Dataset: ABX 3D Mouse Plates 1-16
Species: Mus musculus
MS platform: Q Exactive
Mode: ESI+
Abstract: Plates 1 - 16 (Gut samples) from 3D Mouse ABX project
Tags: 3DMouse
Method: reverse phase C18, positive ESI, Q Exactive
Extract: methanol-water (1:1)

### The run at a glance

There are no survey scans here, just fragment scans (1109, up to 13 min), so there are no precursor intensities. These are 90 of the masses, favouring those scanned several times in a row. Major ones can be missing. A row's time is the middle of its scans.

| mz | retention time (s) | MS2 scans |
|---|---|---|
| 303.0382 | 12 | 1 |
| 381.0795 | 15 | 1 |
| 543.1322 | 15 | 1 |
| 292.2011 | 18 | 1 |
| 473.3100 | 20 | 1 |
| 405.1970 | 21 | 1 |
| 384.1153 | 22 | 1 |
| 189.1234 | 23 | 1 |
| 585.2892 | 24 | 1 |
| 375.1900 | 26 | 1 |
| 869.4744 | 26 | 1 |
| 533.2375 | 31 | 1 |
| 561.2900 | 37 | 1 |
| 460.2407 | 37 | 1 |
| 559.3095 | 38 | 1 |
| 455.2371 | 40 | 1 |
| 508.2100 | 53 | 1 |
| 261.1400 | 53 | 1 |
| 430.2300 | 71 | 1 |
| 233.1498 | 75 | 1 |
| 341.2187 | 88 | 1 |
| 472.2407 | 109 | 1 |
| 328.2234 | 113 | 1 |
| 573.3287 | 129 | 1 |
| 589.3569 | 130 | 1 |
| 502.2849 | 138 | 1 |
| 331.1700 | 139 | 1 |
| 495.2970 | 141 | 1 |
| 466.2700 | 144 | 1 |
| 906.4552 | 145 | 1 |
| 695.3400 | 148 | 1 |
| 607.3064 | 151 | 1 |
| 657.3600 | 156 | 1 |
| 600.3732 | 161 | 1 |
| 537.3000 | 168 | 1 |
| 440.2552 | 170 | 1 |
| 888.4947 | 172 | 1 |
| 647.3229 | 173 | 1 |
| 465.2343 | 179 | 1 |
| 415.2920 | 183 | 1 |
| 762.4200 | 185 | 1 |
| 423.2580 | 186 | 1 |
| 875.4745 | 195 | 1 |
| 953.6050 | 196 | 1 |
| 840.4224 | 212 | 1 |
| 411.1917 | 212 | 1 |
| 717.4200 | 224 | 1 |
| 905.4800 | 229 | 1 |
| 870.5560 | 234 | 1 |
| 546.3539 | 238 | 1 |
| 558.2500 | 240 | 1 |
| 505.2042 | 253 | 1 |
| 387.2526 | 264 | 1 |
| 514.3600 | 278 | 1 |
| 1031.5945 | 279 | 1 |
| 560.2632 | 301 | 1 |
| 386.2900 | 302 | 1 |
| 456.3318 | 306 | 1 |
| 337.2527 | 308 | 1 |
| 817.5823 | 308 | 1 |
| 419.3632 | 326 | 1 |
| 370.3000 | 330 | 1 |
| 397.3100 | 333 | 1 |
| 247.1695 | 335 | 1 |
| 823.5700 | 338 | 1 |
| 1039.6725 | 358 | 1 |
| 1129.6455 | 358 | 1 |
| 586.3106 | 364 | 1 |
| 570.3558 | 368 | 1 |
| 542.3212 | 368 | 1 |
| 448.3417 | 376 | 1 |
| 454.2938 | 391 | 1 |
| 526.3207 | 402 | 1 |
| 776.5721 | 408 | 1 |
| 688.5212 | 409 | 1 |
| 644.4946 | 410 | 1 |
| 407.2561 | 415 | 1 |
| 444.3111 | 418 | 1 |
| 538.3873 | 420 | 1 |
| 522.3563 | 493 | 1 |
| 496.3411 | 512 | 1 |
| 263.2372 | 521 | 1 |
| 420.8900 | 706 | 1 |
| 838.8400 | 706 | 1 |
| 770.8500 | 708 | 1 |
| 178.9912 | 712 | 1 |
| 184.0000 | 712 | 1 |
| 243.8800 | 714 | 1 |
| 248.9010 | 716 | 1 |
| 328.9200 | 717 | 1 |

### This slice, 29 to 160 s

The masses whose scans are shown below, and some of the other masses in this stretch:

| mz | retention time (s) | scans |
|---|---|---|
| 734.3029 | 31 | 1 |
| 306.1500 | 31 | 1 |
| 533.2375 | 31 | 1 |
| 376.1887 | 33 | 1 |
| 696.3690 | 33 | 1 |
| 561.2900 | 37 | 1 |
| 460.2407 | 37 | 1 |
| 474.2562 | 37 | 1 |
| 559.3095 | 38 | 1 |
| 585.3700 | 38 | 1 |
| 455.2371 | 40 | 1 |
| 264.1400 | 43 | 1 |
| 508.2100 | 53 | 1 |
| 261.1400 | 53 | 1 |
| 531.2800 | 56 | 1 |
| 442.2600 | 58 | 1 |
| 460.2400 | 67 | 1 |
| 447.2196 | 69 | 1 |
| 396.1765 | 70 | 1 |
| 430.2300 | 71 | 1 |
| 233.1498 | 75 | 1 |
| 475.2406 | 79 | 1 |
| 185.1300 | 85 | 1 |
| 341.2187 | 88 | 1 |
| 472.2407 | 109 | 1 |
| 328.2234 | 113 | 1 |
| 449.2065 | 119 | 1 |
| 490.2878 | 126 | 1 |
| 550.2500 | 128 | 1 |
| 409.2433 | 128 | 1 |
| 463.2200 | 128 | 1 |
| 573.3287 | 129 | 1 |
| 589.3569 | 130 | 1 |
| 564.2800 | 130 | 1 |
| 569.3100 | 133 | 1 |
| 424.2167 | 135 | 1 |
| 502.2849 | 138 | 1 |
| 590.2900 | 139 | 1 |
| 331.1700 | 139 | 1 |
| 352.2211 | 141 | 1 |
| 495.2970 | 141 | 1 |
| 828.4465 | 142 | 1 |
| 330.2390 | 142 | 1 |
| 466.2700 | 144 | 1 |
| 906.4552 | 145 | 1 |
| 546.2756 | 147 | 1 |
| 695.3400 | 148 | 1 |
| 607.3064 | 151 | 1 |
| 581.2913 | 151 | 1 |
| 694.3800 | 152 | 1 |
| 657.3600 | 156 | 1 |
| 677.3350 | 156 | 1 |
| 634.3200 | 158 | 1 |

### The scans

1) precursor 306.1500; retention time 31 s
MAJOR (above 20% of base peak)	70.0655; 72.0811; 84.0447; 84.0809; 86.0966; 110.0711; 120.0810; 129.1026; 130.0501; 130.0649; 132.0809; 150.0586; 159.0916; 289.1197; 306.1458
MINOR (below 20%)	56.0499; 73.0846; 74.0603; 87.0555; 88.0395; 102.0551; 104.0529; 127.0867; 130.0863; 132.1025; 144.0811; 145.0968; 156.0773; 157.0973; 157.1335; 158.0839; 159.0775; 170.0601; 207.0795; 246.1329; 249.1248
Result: Low-mass fragments fit 157.1335 C8H17N2O+, 157.0973 C7H13N2O2+, 144.0811 C10H10N+, 132.1025 C6H14NO2+, 132.0809 C9H10N+, 130.0863 C6H12NO2+, 130.0649 C9H8N+, 130.0501 C5H8NO3+, 127.0867 C6H11N2O+, 120.0810 C8H10N+, 110.0711 C5H8N3+, 102.0551 C4H8NO2+, 88.0395 C3H6NO2+, 87.0555 C3H7N2O+, 86.0966 C5H12N+, 84.0809 C5H10N+, 84.0447 C4H6NO+, 74.0603 C3H8NO+, 72.0811 C4H10N+, 70.0655 C4H8N+, 56.0499 C3H6N+. Commonly read as 130.0649 (indole methylene), 120.0810 (phenylalanine immonium), 110.0711 (histidine immonium), though other structures fit.

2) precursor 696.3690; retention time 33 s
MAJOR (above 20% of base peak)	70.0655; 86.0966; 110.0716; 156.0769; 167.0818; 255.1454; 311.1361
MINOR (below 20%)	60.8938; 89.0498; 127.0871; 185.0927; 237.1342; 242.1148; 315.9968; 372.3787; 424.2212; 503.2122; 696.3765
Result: Tentative composition C30H50N9O10+.
Peaks:
- 70.0655 C4H8N+
- 86.0966 C5H12N+
- 110.0716 C5H8N3+
- 127.0871 C6H11N2O+
- 156.0769 C6H10N3O2+
- 167.0818 C8H11N2O2+
- 185.0927 C8H13N2O3+
- 255.1454 C11H19N4O3+
- 696.3765 C30H50N9O10+ (precursor)

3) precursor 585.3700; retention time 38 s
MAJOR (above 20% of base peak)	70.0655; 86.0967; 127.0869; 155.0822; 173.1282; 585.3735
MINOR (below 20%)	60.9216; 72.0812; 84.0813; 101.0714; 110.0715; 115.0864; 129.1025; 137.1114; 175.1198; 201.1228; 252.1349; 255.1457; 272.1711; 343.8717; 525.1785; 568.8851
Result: Likely formula C26H48N8O7 ([M+H]+, ion C26H49N8O7+). This scan alone may not settle the call.
Peaks:
- 70.0655 C4H8N+
- 72.0812 C4H10N+
- 84.0813 C5H10N+
- 86.0967 C5H12N+
- 101.0714 C4H9N2O+
- 110.0715 C5H8N3+
- 115.0864 C5H11N2O+
- 127.0869 C6H11N2O+
- 155.0822 C7H11N2O2+
- 173.1282 C8H17N2O2+
- 175.1198 C6H15N4O2+
- 201.1228 C9H17N2O3+
- 252.1349 C12H18N3O3+
- 255.1457 C11H19N4O3+
- 585.3735 C26H49N8O7+ (precursor)

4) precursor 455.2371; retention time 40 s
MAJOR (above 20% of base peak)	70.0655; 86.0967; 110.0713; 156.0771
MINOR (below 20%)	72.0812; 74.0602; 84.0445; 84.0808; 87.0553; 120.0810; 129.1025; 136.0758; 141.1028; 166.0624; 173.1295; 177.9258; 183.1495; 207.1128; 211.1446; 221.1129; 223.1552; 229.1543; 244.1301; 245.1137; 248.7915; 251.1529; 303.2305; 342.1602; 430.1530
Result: Low-mass fragments fit 156.0771 C6H10N3O2+, 141.1028 C7H13N2O+, 120.0810 C8H10N+, 110.0713 C5H8N3+, 86.0967 C5H12N+, 84.0808 C5H10N+, 72.0812 C4H10N+, 70.0655 C4H8N+. Commonly read as 120.0810 (phenylalanine immonium), 110.0713 (histidine immonium), 86.0967 (leucine or isoleucine immonium), though other structures fit.

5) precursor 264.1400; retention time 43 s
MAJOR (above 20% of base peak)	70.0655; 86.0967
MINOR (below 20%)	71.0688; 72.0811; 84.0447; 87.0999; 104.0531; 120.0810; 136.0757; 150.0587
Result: Low-mass fragments fit 136.0757 C8H10NO+, 86.0967 C5H12N+, 70.0655 C4H8N+. Commonly read as 86.0967 (leucine or isoleucine immonium), 70.0655 (proline immonium), though other structures fit.

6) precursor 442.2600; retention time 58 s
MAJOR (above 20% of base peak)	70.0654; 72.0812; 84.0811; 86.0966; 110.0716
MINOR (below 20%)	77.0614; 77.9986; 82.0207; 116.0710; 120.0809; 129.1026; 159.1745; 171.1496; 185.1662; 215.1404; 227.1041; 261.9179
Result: Low-mass fragments fit 171.1496 C9H19N2O+, 159.1745 C10H23O+, 120.0809 C8H10N+, 116.0710 C5H10NO2+, 110.0716 C5H8N3+, 86.0966 C5H12N+, 84.0811 C5H10N+, 72.0812 C4H10N+, 70.0654 C4H8N+. Commonly read as 120.0809 (phenylalanine immonium), 110.0716 (histidine immonium), 86.0966 (leucine or isoleucine immonium), though other structures fit.

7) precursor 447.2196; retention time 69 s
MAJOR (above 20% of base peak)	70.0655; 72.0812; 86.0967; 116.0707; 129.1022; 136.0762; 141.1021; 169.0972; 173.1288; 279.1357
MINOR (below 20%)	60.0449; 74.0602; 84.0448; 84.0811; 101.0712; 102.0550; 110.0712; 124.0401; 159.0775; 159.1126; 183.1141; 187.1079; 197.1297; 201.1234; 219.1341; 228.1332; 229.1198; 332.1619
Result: Low-mass fragments fit 173.1288 C8H17N2O2+, 169.0972 C8H13N2O2+, 136.0762 C8H10NO+, 116.0707 C5H10NO2+, 110.0712 C5H8N3+, 102.0550 C4H8NO2+, 101.0712 C4H9N2O+, 86.0967 C5H12N+, 84.0811 C5H10N+, 84.0448 C4H6NO+, 74.0602 C3H8NO+, 72.0812 C4H10N+, 70.0655 C4H8N+, 60.0449 C2H6NO+. Commonly read as 136.0762 (tyrosine immonium), 86.0967 (leucine or isoleucine immonium), 70.0655 (proline immonium), though other structures fit.

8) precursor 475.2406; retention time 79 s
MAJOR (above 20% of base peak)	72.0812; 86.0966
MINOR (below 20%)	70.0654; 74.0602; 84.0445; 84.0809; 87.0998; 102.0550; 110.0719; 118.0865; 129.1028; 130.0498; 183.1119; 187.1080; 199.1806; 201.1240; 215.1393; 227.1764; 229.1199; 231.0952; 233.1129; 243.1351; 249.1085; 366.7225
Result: Likely formula C20H34N4O9 ([M+H]+, ion C20H35N4O9+). Class: Polypeptides.
Peaks:
- 70.0654 C4H8N+
- 72.0812 C4H10N+
- 84.0445 C4H6NO+
- 84.0809 C5H10N+
- 86.0966 C5H12N+
- 102.0550 C4H8NO2+
- 110.0719 C5H8N3+
- 130.0498 C5H8NO3+
- 187.1080 C8H15N2O3+
- 199.1806 C11H23N2O+
- 201.1240 C9H17N2O3+
- 215.1393 C10H19N2O3+
- 227.1764 C12H23N2O2+
- 243.1351 C11H19N2O4+
- 249.1085 C9H17N2O6+

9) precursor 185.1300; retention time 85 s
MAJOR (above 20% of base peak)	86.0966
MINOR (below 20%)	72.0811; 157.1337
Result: Low-mass fragments fit 157.1337 C8H17N2O+, 86.0966 C5H12N+, 72.0811 C4H10N+. Commonly read as 86.0966 (leucine or isoleucine immonium), though other structures fit.

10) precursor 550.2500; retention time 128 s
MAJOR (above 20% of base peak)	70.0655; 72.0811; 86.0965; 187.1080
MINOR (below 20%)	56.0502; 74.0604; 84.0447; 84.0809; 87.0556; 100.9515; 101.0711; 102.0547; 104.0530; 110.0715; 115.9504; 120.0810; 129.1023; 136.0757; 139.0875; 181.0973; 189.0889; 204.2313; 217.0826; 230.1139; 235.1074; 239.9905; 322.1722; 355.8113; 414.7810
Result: Likely formula C25H35N5O9 ([M+H]+, ion C25H36N5O9+). Class: Polypeptides.
Structure candidates for C25H35N5O9 [M+H]+, most likely first:
- CC(NC(=O)C1CCCN1C(=O)C(NC(=O)C(Cc1ccccc1)NC(=O)C(N)CC(=O)O)C(C)O)C(=O)O (in silico) 0.19
- something else 0.81
Peaks:
- 56.0502 C3H6N+
- 70.0655 C4H8N+
- 72.0811 C4H10N+
- 74.0604 C3H8NO+
- 84.0447 C4H6NO+
- 84.0809 C5H10N+
- 86.0965 C5H12N+
- 87.0556 C3H7N2O+
- 101.0711 C4H9N2O+
- 102.0547 C4H8NO2+
- 110.0715 C5H8N3+
- 120.0810 C8H10N+
- 136.0757 C8H10NO+
- 139.0875 C7H11N2O+
- 187.1080 C8H15N2O3+
- 217.0826 C8H13N2O5+
- 230.1139 C9H16N3O4+
- 235.1074 C12H15N2O3+
- 322.1722 C11H24N5O6+

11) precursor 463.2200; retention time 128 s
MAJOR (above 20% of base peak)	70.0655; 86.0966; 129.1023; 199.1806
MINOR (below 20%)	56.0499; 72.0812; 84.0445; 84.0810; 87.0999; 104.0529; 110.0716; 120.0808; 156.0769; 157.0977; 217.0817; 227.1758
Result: Tentative composition C22H31N4O7+. Another ion of the same compound would help confirm this.
Peaks:
- 56.0499 C3H6N+
- 70.0655 C4H8N+
- 72.0812 C4H10N+
- 84.0445 C4H6NO+
- 84.0810 C5H10N+
- 86.0966 C5H12N+
- 110.0716 C5H8N3+
- 120.0808 C8H10N+
- 156.0769 C6H10N3O2+
- 157.0977 C7H13N2O2+
- 199.1806 C11H23N2O+
- 217.0817 C8H13N2O5+
- 227.1758 C12H23N2O2+

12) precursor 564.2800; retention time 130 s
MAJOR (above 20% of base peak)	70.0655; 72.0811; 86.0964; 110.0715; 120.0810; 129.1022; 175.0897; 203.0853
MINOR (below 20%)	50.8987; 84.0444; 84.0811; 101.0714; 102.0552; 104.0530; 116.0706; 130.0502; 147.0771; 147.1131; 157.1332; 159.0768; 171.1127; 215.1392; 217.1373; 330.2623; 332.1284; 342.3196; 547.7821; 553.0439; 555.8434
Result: Low-mass fragments fit 159.0768 C6H11N2O3+, 147.1131 C6H15N2O2+, 147.0771 C5H11N2O3+, 130.0502 C5H8NO3+, 120.0810 C8H10N+, 116.0706 C5H10NO2+, 110.0715 C5H8N3+, 102.0552 C4H8NO2+, 101.0714 C4H9N2O+, 86.0964 C5H12N+, 84.0811 C5H10N+, 84.0444 C4H6NO+, 72.0811 C4H10N+, 70.0655 C4H8N+. Commonly read as 120.0810 (phenylalanine immonium), 110.0715 (histidine immonium), 86.0964 (leucine or isoleucine immonium), though other structures fit.

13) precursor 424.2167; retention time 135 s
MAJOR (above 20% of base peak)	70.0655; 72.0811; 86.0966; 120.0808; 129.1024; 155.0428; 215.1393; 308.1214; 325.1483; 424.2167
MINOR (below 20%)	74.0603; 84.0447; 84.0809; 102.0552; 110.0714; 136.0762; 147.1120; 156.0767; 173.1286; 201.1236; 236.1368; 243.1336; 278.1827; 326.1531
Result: Tentative composition C17H31N5NaO6+.
Peaks:
- 70.0655 C4H8N+
- 72.0811 C4H10N+
- 74.0603 C3H8NO+
- 84.0447 C4H6NO+
- 84.0809 C5H10N+
- 86.0966 C5H12N+
- 102.0552 C4H8NO2+
- 110.0714 C5H8N3+
- 120.0808 C8H10N+
- 136.0762 C8H10NO+
- 155.0428 C4H8N2NaO3+
- 156.0767 C6H10N3O2+
- 173.1286 C8H17N2O2+
- 201.1236 C9H17N2O3+
- 215.1393 C10H19N2O3+
- 236.1368 C10H19N3NaO2+
- 243.1336 C11H19N2O4+
- 278.1827 C10H24N5O4+
- 308.1214 C12H19N3NaO5+
- 325.1483 C12H22N4NaO5+
- 424.2167 C17H31N5NaO6+ (precursor)

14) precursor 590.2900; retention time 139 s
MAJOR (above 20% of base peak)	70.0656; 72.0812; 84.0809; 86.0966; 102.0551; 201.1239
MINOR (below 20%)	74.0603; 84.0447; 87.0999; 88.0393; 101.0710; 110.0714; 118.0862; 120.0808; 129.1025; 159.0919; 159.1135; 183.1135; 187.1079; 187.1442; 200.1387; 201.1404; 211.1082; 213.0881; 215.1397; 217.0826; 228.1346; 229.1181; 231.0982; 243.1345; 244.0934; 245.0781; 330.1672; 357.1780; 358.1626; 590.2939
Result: Low-mass fragments fit 159.0919 C10H11N2+, 120.0808 C8H10N+, 118.0862 C5H12NO2+, 110.0714 C5H8N3+, 102.0551 C4H8NO2+, 101.0710 C4H9N2O+, 86.0966 C5H12N+, 84.0809 C5H10N+, 84.0447 C4H6NO+, 74.0603 C3H8NO+, 72.0812 C4H10N+, 70.0656 C4H8N+. Commonly read as 86.0966 (leucine or isoleucine immonium), 84.0809 (lysine or pipecolate immonium), 84.0447 (glutamate or glutamine fragment), though other structures fit.

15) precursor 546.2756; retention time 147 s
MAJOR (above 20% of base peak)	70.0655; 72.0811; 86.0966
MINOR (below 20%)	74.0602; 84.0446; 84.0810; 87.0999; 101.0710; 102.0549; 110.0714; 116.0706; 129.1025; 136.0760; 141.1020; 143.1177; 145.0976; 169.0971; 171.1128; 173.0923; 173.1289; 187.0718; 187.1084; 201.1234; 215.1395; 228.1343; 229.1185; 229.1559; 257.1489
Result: Tentative composition C23H40N5O10+.
Peaks:
- 70.0655 C4H8N+
- 72.0811 C4H10N+
- 74.0602 C3H8NO+
- 84.0446 C4H6NO+
- 84.0810 C5H10N+
- 86.0966 C5H12N+
- 101.0710 C4H9N2O+
- 102.0549 C4H8NO2+
- 110.0714 C5H8N3+
- 116.0706 C5H10NO2+
- 136.0760 C8H10NO+
- 141.1020 C7H13N2O+
- 143.1177 C7H15N2O+
- 145.0976 C6H13N2O2+
- 169.0971 C8H13N2O2+
- 171.1128 C8H15N2O2+
- 173.0923 C7H13N2O3+
- 187.0718 C7H11N2O4+
- 187.1084 C8H15N2O3+
- 201.1234 C9H17N2O3+
- 215.1395 C10H19N2O3+
- 228.1343 C10H18N3O3+
- 229.1185 C10H17N2O4+
- 229.1559 C11H21N2O3+

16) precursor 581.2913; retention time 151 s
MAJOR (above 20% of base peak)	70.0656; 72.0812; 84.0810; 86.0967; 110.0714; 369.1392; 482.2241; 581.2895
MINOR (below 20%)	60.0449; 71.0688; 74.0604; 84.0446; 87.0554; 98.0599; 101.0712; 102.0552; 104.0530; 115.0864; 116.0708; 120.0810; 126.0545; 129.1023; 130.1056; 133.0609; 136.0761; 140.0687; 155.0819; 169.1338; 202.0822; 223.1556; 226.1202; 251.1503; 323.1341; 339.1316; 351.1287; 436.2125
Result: Low-mass fragments fit 169.1338 C9H17N2O+, 155.0819 C7H11N2O2+, 136.0761 C8H10NO+, 120.0810 C8H10N+, 116.0708 C5H10NO2+, 115.0864 C5H11N2O+, 110.0714 C5H8N3+, 102.0552 C4H8NO2+, 101.0712 C4H9N2O+, 86.0967 C5H12N+, 84.0810 C5H10N+, 84.0446 C4H6NO+, 74.0604 C3H8NO+, 72.0812 C4H10N+, 70.0656 C4H8N+. Commonly read as 136.0761 (tyrosine immonium), 110.0714 (histidine immonium), 86.0967 (leucine or isoleucine immonium), though other structures fit.

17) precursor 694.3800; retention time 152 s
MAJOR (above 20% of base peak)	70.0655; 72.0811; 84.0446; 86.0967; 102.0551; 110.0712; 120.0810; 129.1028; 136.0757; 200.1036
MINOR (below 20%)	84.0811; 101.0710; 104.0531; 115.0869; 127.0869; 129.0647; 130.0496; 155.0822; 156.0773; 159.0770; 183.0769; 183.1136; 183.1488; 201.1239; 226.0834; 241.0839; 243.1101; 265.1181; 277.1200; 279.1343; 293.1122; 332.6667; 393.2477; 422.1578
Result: Low-mass fragments fit 159.0770 C6H11N2O3+, 155.0822 C7H11N2O2+, 136.0757 C8H10NO+, 130.0496 C5H8NO3+, 127.0869 C6H11N2O+, 120.0810 C8H10N+, 115.0869 C5H11N2O+, 110.0712 C5H8N3+, 102.0551 C4H8NO2+, 101.0710 C4H9N2O+, 86.0967 C5H12N+, 84.0811 C5H10N+, 84.0446 C4H6NO+, 72.0811 C4H10N+, 70.0655 C4H8N+. Commonly read as 136.0757 (tyrosine immonium), 120.0810 (phenylalanine immonium), 110.0712 (histidine immonium), though other structures fit.

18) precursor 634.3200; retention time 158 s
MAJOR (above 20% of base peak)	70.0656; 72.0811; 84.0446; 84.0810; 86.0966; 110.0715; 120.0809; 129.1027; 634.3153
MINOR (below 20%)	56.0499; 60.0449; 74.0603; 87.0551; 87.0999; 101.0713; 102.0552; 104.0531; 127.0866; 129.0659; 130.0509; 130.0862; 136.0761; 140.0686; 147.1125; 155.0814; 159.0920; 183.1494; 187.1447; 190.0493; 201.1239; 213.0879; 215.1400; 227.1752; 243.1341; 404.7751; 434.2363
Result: Low-mass fragments fit 159.0920 C10H11N2+, 147.1125 C6H15N2O2+, 136.0761 C8H10NO+, 130.0862 C6H12NO2+, 129.0659 C5H9N2O2+, 127.0866 C6H11N2O+, 120.0809 C8H10N+, 110.0715 C5H8N3+, 102.0552 C4H8NO2+, 101.0713 C4H9N2O+, 87.0551 C3H7N2O+, 86.0966 C5H12N+, 84.0810 C5H10N+, 84.0446 C4H6NO+, 72.0811 C4H10N+, 70.0656 C4H8N+. Commonly read as 136.0761 (tyrosine immonium), 120.0809 (phenylalanine immonium), 110.0715 (histidine immonium), though other structures fit.

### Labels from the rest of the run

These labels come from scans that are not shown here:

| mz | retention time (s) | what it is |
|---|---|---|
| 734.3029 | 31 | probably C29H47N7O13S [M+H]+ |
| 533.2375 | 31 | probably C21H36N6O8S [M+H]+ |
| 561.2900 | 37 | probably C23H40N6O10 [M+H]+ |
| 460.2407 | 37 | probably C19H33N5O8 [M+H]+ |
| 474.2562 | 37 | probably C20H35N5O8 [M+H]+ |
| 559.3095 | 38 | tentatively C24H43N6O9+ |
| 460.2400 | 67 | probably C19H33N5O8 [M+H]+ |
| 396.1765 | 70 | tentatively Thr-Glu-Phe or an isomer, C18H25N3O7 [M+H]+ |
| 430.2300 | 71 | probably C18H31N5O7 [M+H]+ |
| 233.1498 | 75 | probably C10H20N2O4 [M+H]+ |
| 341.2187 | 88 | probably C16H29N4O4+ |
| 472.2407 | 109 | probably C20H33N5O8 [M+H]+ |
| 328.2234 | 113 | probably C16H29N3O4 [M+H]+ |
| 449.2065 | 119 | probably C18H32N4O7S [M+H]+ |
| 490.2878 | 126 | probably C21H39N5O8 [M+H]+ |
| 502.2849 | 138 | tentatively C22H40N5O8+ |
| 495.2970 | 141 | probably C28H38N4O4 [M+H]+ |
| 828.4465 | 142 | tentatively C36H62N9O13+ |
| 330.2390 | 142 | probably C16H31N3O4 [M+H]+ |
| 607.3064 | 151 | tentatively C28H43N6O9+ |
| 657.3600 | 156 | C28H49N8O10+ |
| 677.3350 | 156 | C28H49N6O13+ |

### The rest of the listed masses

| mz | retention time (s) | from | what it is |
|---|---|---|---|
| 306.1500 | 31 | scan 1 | unknown |
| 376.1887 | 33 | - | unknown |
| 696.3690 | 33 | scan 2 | tentatively C30H50N9O10+ |
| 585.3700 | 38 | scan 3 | probably C26H48N8O7 [M+H]+ |
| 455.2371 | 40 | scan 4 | unknown |
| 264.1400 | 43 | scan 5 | unknown |
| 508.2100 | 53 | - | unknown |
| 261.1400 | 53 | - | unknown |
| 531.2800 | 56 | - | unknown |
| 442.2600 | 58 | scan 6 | unknown |
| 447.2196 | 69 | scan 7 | unknown |
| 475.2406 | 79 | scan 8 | probably C20H34N4O9 [M+H]+ |
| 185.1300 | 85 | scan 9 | unknown |
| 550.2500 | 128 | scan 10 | probably C25H35N5O9 [M+H]+ |
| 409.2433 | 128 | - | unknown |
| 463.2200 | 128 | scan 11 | tentatively C22H31N4O7+ |
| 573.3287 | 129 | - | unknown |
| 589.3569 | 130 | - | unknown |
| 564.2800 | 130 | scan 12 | unknown |
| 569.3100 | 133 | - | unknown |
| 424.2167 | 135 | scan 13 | tentatively C17H31N5NaO6+ |
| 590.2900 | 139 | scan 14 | unknown |
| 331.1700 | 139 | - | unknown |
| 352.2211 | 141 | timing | probably [M+Na]+ of the molecule that gives 330.2390 (C16H31N3O4) |
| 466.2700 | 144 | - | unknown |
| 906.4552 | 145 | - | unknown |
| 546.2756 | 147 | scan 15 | tentatively C23H40N5O10+ |
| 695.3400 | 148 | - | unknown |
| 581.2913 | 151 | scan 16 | unknown |
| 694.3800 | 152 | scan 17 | unknown |
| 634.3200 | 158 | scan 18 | unknown |

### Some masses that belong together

- At 142 s, 2 masses probably come from one molecule, C16H31N3O4: 330.2390 [M+H]+ and 352.2211 [M+Na]+.